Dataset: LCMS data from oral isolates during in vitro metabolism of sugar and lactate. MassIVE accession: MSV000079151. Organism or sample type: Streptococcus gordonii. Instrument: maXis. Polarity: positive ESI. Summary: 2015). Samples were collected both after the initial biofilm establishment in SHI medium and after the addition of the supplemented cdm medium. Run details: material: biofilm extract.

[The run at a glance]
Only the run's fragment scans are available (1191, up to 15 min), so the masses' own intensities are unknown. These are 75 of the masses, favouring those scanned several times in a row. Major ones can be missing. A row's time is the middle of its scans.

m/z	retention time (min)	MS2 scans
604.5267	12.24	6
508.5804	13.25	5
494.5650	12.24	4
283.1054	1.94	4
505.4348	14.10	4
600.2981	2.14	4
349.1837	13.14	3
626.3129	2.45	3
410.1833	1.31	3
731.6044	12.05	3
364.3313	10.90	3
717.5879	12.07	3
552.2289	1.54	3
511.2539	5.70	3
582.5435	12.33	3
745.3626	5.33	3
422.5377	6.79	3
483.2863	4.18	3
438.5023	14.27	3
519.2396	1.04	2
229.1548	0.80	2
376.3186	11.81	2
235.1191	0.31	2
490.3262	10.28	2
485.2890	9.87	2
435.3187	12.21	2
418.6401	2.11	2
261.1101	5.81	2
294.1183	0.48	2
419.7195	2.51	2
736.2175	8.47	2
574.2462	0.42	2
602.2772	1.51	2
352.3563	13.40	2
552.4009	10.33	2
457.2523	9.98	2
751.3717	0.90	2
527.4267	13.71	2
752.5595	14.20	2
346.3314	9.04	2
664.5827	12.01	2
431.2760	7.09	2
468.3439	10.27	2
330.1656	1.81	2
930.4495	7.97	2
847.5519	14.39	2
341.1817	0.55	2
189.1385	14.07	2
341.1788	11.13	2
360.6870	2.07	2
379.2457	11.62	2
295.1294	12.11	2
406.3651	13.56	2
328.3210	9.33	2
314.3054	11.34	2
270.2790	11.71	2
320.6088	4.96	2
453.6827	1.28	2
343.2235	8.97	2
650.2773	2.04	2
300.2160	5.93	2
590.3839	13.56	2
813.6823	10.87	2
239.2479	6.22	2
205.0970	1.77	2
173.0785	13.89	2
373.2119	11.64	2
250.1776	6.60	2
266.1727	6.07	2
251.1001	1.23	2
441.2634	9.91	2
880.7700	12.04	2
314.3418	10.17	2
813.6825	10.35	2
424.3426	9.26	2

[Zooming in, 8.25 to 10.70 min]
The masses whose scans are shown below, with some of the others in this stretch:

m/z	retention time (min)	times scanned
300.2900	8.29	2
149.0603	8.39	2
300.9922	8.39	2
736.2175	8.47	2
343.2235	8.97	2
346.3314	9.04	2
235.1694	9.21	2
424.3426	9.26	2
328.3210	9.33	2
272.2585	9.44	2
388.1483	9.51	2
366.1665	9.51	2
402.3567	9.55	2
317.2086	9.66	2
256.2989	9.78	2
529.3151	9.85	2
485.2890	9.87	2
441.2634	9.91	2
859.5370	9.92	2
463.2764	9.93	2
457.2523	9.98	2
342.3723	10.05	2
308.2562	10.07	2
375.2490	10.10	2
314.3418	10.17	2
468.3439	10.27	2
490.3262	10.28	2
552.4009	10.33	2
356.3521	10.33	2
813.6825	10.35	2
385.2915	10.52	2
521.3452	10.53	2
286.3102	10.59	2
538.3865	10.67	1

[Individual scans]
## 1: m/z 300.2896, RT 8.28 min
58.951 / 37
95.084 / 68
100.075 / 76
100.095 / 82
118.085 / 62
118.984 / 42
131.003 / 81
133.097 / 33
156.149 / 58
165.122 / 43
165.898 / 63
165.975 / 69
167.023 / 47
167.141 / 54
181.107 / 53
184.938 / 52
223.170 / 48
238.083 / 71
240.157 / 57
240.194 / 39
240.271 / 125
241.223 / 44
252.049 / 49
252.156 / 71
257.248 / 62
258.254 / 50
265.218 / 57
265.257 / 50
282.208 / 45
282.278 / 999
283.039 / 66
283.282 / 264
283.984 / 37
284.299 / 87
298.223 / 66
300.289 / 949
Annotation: Likely formula C18H37NO2 ([M+H]+, ion C18H38NO2+).
Peaks:
- 300.289 precursor
- 282.278 C18H36NO+
- 257.248 C16H33O2+
- 118.085 C5H12NO2+
- 100.075 C5H10NO+
- 95.084 C7H11+

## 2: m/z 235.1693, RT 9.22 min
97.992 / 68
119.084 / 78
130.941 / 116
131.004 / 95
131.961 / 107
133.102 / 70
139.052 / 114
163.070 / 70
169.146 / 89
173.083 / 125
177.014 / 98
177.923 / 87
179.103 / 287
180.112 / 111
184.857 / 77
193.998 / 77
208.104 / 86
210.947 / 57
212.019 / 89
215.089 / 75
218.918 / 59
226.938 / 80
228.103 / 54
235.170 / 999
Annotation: Tentative composition C15H23O2+. A better scan would help confirm this.

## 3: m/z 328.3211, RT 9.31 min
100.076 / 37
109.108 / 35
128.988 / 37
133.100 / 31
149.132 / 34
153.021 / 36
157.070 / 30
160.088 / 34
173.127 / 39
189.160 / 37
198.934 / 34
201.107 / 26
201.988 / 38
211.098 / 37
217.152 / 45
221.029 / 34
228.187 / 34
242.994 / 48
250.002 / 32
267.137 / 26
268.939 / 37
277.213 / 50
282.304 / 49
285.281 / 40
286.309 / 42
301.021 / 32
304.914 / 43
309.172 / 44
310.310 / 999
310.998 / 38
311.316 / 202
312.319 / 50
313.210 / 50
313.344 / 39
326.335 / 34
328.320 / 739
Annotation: Likely formula C20H41NO2 ([M+H]+, ion C20H42NO2+).
Peaks:
- 328.320 precursor
- 310.310 C20H40NO+
- 286.309 C18H40NO+
- 285.281 C18H37O2+

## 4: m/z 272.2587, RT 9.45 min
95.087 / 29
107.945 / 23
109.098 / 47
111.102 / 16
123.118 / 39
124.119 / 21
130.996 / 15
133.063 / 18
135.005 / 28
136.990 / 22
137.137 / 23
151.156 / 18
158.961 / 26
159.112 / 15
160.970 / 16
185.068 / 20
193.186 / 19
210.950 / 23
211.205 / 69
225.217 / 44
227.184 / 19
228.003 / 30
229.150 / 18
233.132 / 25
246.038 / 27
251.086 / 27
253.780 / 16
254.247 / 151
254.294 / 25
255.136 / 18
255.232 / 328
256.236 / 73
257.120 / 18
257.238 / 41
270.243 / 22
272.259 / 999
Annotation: [M+H]+ of C16H33NO2; a weak lead is Myristoyl Ethanolamide, CCCCCCCCCCCCCC(=O)NCCO or something close to it.
Peaks:
- 272.259 precursor
- 255.232 C16H31O2+
- 254.247 C16H32NO+
- 211.205 C14H27O+
- 123.118 C9H15+
- 95.087 C7H11+
Structure candidates for C16H33NO2 [M+H]+, most likely first:
- Myristoyl Ethanolamide, CCCCCCCCCCCCCC(=O)NCCO, p=31%
- N-(3-hydroxypropyl)tridecanamide, CCCCCCCCCCCCC(=O)NCCCO, p=3%
- none of these, p=66%

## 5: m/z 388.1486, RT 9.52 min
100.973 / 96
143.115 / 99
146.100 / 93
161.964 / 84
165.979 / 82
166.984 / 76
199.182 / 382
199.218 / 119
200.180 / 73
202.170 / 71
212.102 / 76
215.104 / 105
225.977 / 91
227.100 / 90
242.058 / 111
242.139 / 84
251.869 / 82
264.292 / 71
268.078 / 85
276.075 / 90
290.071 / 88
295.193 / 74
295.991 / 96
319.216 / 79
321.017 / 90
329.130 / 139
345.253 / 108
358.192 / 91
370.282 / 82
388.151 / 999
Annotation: Composition C18H27N3NaOS2+; not identified further. This ion alone may not settle the call.

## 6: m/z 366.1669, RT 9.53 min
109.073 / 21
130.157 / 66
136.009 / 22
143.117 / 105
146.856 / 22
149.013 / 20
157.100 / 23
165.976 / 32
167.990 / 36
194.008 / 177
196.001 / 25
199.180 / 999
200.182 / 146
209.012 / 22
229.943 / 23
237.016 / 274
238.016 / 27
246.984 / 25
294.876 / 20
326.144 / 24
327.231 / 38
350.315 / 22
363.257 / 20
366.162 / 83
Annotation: Likely formula C18H27N3OS2 ([M+H]+, ion C18H28N3OS2+).
Peaks:
- 366.162 precursor
- 237.016 C10H9N2OS2+
- 199.180 C11H23N2O+
- 143.117 C7H15N2O+
- 130.157 C8H20N+

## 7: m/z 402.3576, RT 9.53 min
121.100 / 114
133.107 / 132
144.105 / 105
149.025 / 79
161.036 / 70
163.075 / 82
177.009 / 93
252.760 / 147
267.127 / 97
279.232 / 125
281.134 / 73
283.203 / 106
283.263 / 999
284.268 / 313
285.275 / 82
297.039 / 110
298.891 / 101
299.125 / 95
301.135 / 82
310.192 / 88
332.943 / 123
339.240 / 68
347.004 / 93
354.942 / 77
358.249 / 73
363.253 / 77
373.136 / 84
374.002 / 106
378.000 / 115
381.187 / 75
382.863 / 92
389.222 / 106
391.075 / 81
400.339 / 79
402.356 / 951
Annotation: Composition C23H48NO4+; not identified further. A better scan would help confirm this.

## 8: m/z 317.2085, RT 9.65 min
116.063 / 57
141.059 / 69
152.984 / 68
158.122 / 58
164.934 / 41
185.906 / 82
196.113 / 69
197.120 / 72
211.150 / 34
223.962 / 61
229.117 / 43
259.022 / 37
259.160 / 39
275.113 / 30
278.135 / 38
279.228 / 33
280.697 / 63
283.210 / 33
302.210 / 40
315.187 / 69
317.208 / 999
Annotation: Tentative composition C18H30NaO3+. This ion alone may not settle the call.

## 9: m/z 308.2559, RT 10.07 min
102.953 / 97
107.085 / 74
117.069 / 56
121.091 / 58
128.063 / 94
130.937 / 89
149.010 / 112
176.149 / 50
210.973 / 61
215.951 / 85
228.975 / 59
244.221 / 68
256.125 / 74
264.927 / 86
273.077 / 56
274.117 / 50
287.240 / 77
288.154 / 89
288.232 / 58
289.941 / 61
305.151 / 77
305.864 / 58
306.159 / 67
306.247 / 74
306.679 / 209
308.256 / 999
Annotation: Tentative composition C17H35NNaO2+. This ion alone may not settle the call.

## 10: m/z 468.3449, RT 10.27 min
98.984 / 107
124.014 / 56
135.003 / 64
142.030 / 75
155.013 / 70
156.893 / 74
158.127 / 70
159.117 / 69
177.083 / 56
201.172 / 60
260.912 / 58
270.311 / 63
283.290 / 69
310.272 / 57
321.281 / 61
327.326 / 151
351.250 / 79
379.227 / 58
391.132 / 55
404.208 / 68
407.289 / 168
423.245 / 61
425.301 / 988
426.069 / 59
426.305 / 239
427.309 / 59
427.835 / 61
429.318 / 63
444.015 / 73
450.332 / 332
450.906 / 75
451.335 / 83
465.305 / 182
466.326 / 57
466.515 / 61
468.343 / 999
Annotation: Likely the lipid LPE O-18:0 (C23H50NO6P, [M+H]+). A better scan would help confirm this.
Peaks:
- 468.343 precursor
- 450.332 C23H49NO5P+
- 425.301 C21H46O6P+
- 407.289 C21H44O5P+
- 327.326 C21H43O2+
- 321.281 C21H37O2+
- 159.117 C12H15+
- 124.014 C2H7NO3P+
- 98.984 H4O4P+

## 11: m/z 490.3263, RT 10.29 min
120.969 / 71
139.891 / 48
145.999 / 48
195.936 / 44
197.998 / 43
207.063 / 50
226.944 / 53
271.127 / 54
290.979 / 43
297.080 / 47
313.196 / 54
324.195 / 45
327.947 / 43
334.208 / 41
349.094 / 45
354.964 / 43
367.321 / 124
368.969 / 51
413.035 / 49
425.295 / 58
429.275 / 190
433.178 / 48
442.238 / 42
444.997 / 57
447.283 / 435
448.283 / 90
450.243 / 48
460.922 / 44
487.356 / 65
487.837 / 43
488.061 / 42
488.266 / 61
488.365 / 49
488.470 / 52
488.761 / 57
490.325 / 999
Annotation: Comes out with scan 10, and together they fit one molecule, C23H50NO6P, as [M+H]+ there and [M+Na]+ here. That would make the ion C23H50NNaO6P+.

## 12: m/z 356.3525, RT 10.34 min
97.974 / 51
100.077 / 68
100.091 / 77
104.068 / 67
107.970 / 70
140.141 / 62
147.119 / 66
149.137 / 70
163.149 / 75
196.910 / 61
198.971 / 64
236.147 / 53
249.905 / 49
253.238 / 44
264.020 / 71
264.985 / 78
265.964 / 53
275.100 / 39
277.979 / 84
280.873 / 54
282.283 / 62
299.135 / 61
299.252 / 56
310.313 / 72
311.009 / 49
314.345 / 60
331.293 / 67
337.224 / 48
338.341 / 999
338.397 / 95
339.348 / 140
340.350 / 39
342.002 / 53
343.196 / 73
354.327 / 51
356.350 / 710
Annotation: Tentative composition C22H46NO2+.
Peaks:
- 356.350 precursor
- 338.341 C22H44NO+
- 310.313 C20H40NO+
- 163.149 C12H19+
- 100.077 C5H10NO+

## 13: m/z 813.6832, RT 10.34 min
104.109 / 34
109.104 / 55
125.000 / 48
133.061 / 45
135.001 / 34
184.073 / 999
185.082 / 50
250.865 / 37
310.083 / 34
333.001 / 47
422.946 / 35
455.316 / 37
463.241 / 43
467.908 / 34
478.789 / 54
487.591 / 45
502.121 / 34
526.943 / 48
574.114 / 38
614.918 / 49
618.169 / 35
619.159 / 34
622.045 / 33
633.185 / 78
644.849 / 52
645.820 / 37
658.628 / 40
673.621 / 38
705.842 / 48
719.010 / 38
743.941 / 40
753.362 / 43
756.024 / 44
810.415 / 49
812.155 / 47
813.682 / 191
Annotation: SM 42:2;O2, C47H93N2O6P, [M+H]+; sphingomyelin by its class-specific fragments.
Peaks:
- 813.682 precursor
- 184.073 C5H15NO4P+
- 133.061 C4H9N2O3+
- 125.000 C2H6O4P+

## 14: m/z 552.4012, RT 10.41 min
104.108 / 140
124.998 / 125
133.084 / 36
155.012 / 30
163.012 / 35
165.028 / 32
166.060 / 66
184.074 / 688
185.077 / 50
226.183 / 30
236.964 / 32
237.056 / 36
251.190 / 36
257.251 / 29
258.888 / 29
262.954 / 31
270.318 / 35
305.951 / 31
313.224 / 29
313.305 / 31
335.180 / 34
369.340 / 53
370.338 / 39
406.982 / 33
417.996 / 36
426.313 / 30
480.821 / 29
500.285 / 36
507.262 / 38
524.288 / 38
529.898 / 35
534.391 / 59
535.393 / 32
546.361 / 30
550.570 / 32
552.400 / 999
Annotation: A weak lead: LPC 20:0, C28H58NO7P, [M+H]+.
Peaks:
- 552.400 precursor
- 534.391 C28H57NO6P+
- 270.318 C18H40N+
- 124.998 C2H6O4P+
- 104.108 C5H14NO+

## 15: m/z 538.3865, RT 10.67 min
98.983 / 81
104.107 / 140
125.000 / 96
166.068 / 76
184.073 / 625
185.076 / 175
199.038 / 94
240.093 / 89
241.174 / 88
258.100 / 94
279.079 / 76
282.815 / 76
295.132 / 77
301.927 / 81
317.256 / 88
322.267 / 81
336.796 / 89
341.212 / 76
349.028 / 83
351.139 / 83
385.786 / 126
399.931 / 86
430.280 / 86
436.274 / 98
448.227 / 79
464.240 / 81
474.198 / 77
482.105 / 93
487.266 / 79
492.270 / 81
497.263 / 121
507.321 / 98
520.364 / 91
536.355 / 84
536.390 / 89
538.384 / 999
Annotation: Level 3: LPC 19:0 | C27H56NO7P | [M+H]+.
Peaks:
- 538.384 precursor
- 341.212 C15H34O6P+
- 125.000 C2H6O4P+
- 104.107 C5H14NO+
- 98.983 H4O4P+

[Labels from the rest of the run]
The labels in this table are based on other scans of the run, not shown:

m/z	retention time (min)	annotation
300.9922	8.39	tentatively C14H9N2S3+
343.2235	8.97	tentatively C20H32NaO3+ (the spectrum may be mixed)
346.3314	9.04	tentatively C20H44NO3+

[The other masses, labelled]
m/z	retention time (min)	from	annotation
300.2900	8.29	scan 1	probably C18H37NO2 [M+H]+
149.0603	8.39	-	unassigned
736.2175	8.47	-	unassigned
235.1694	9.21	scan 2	tentatively C15H23O2+
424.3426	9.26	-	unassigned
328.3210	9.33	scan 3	probably C20H41NO2 [M+H]+
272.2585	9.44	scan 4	tentatively Myristoyl Ethanolamide or an isomer, C16H33NO2 [M+H]+
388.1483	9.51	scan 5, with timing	probably [M+Na]+ of the molecule that gives 366.1665 (C18H27N3OS2)
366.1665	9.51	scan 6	probably C18H27N3OS2 [M+H]+
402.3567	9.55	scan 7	probably C23H48NO4+
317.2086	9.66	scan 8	tentatively C18H30NaO3+
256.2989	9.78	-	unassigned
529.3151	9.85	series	likely an ethoxylated polymer, in a series 44.026 Da apart in neutral mass
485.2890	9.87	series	likely an ethoxylated polymer, in a series 44.026 Da apart in neutral mass
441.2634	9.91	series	likely an ethoxylated polymer, in a series 44.026 Da apart in neutral mass
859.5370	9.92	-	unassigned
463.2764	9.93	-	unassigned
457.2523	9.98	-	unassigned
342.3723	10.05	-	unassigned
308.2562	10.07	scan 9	tentatively C17H35NNaO2+
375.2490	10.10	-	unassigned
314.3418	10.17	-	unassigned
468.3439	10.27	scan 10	likely LPE O-18:0, C23H50NO6P [M+H]+
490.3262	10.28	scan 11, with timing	probably [M+Na]+ of the molecule that gives 468.3439 (likely LPE O-18:0)
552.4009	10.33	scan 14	tentatively LPC 20:0, C28H58NO7P [M+H]+
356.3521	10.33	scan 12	tentatively C22H46NO2+
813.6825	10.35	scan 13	SM 42:2;O2, C47H93N2O6P [M+H]+
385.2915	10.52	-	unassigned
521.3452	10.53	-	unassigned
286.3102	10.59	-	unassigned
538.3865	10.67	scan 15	LPC 19:0, C27H56NO7P [M+H]+

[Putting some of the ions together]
- At 9.51 min, 2 masses probably come from one molecule, C18H27N3OS2: 366.1665 [M+H]+ and 388.1483 [M+Na]+.
- At 10.27 min, 2 masses probably come from one molecule, likely LPE O-18:0 (C23H50NO6P): 468.3439 [M+H]+ and 490.3262 [M+Na]+.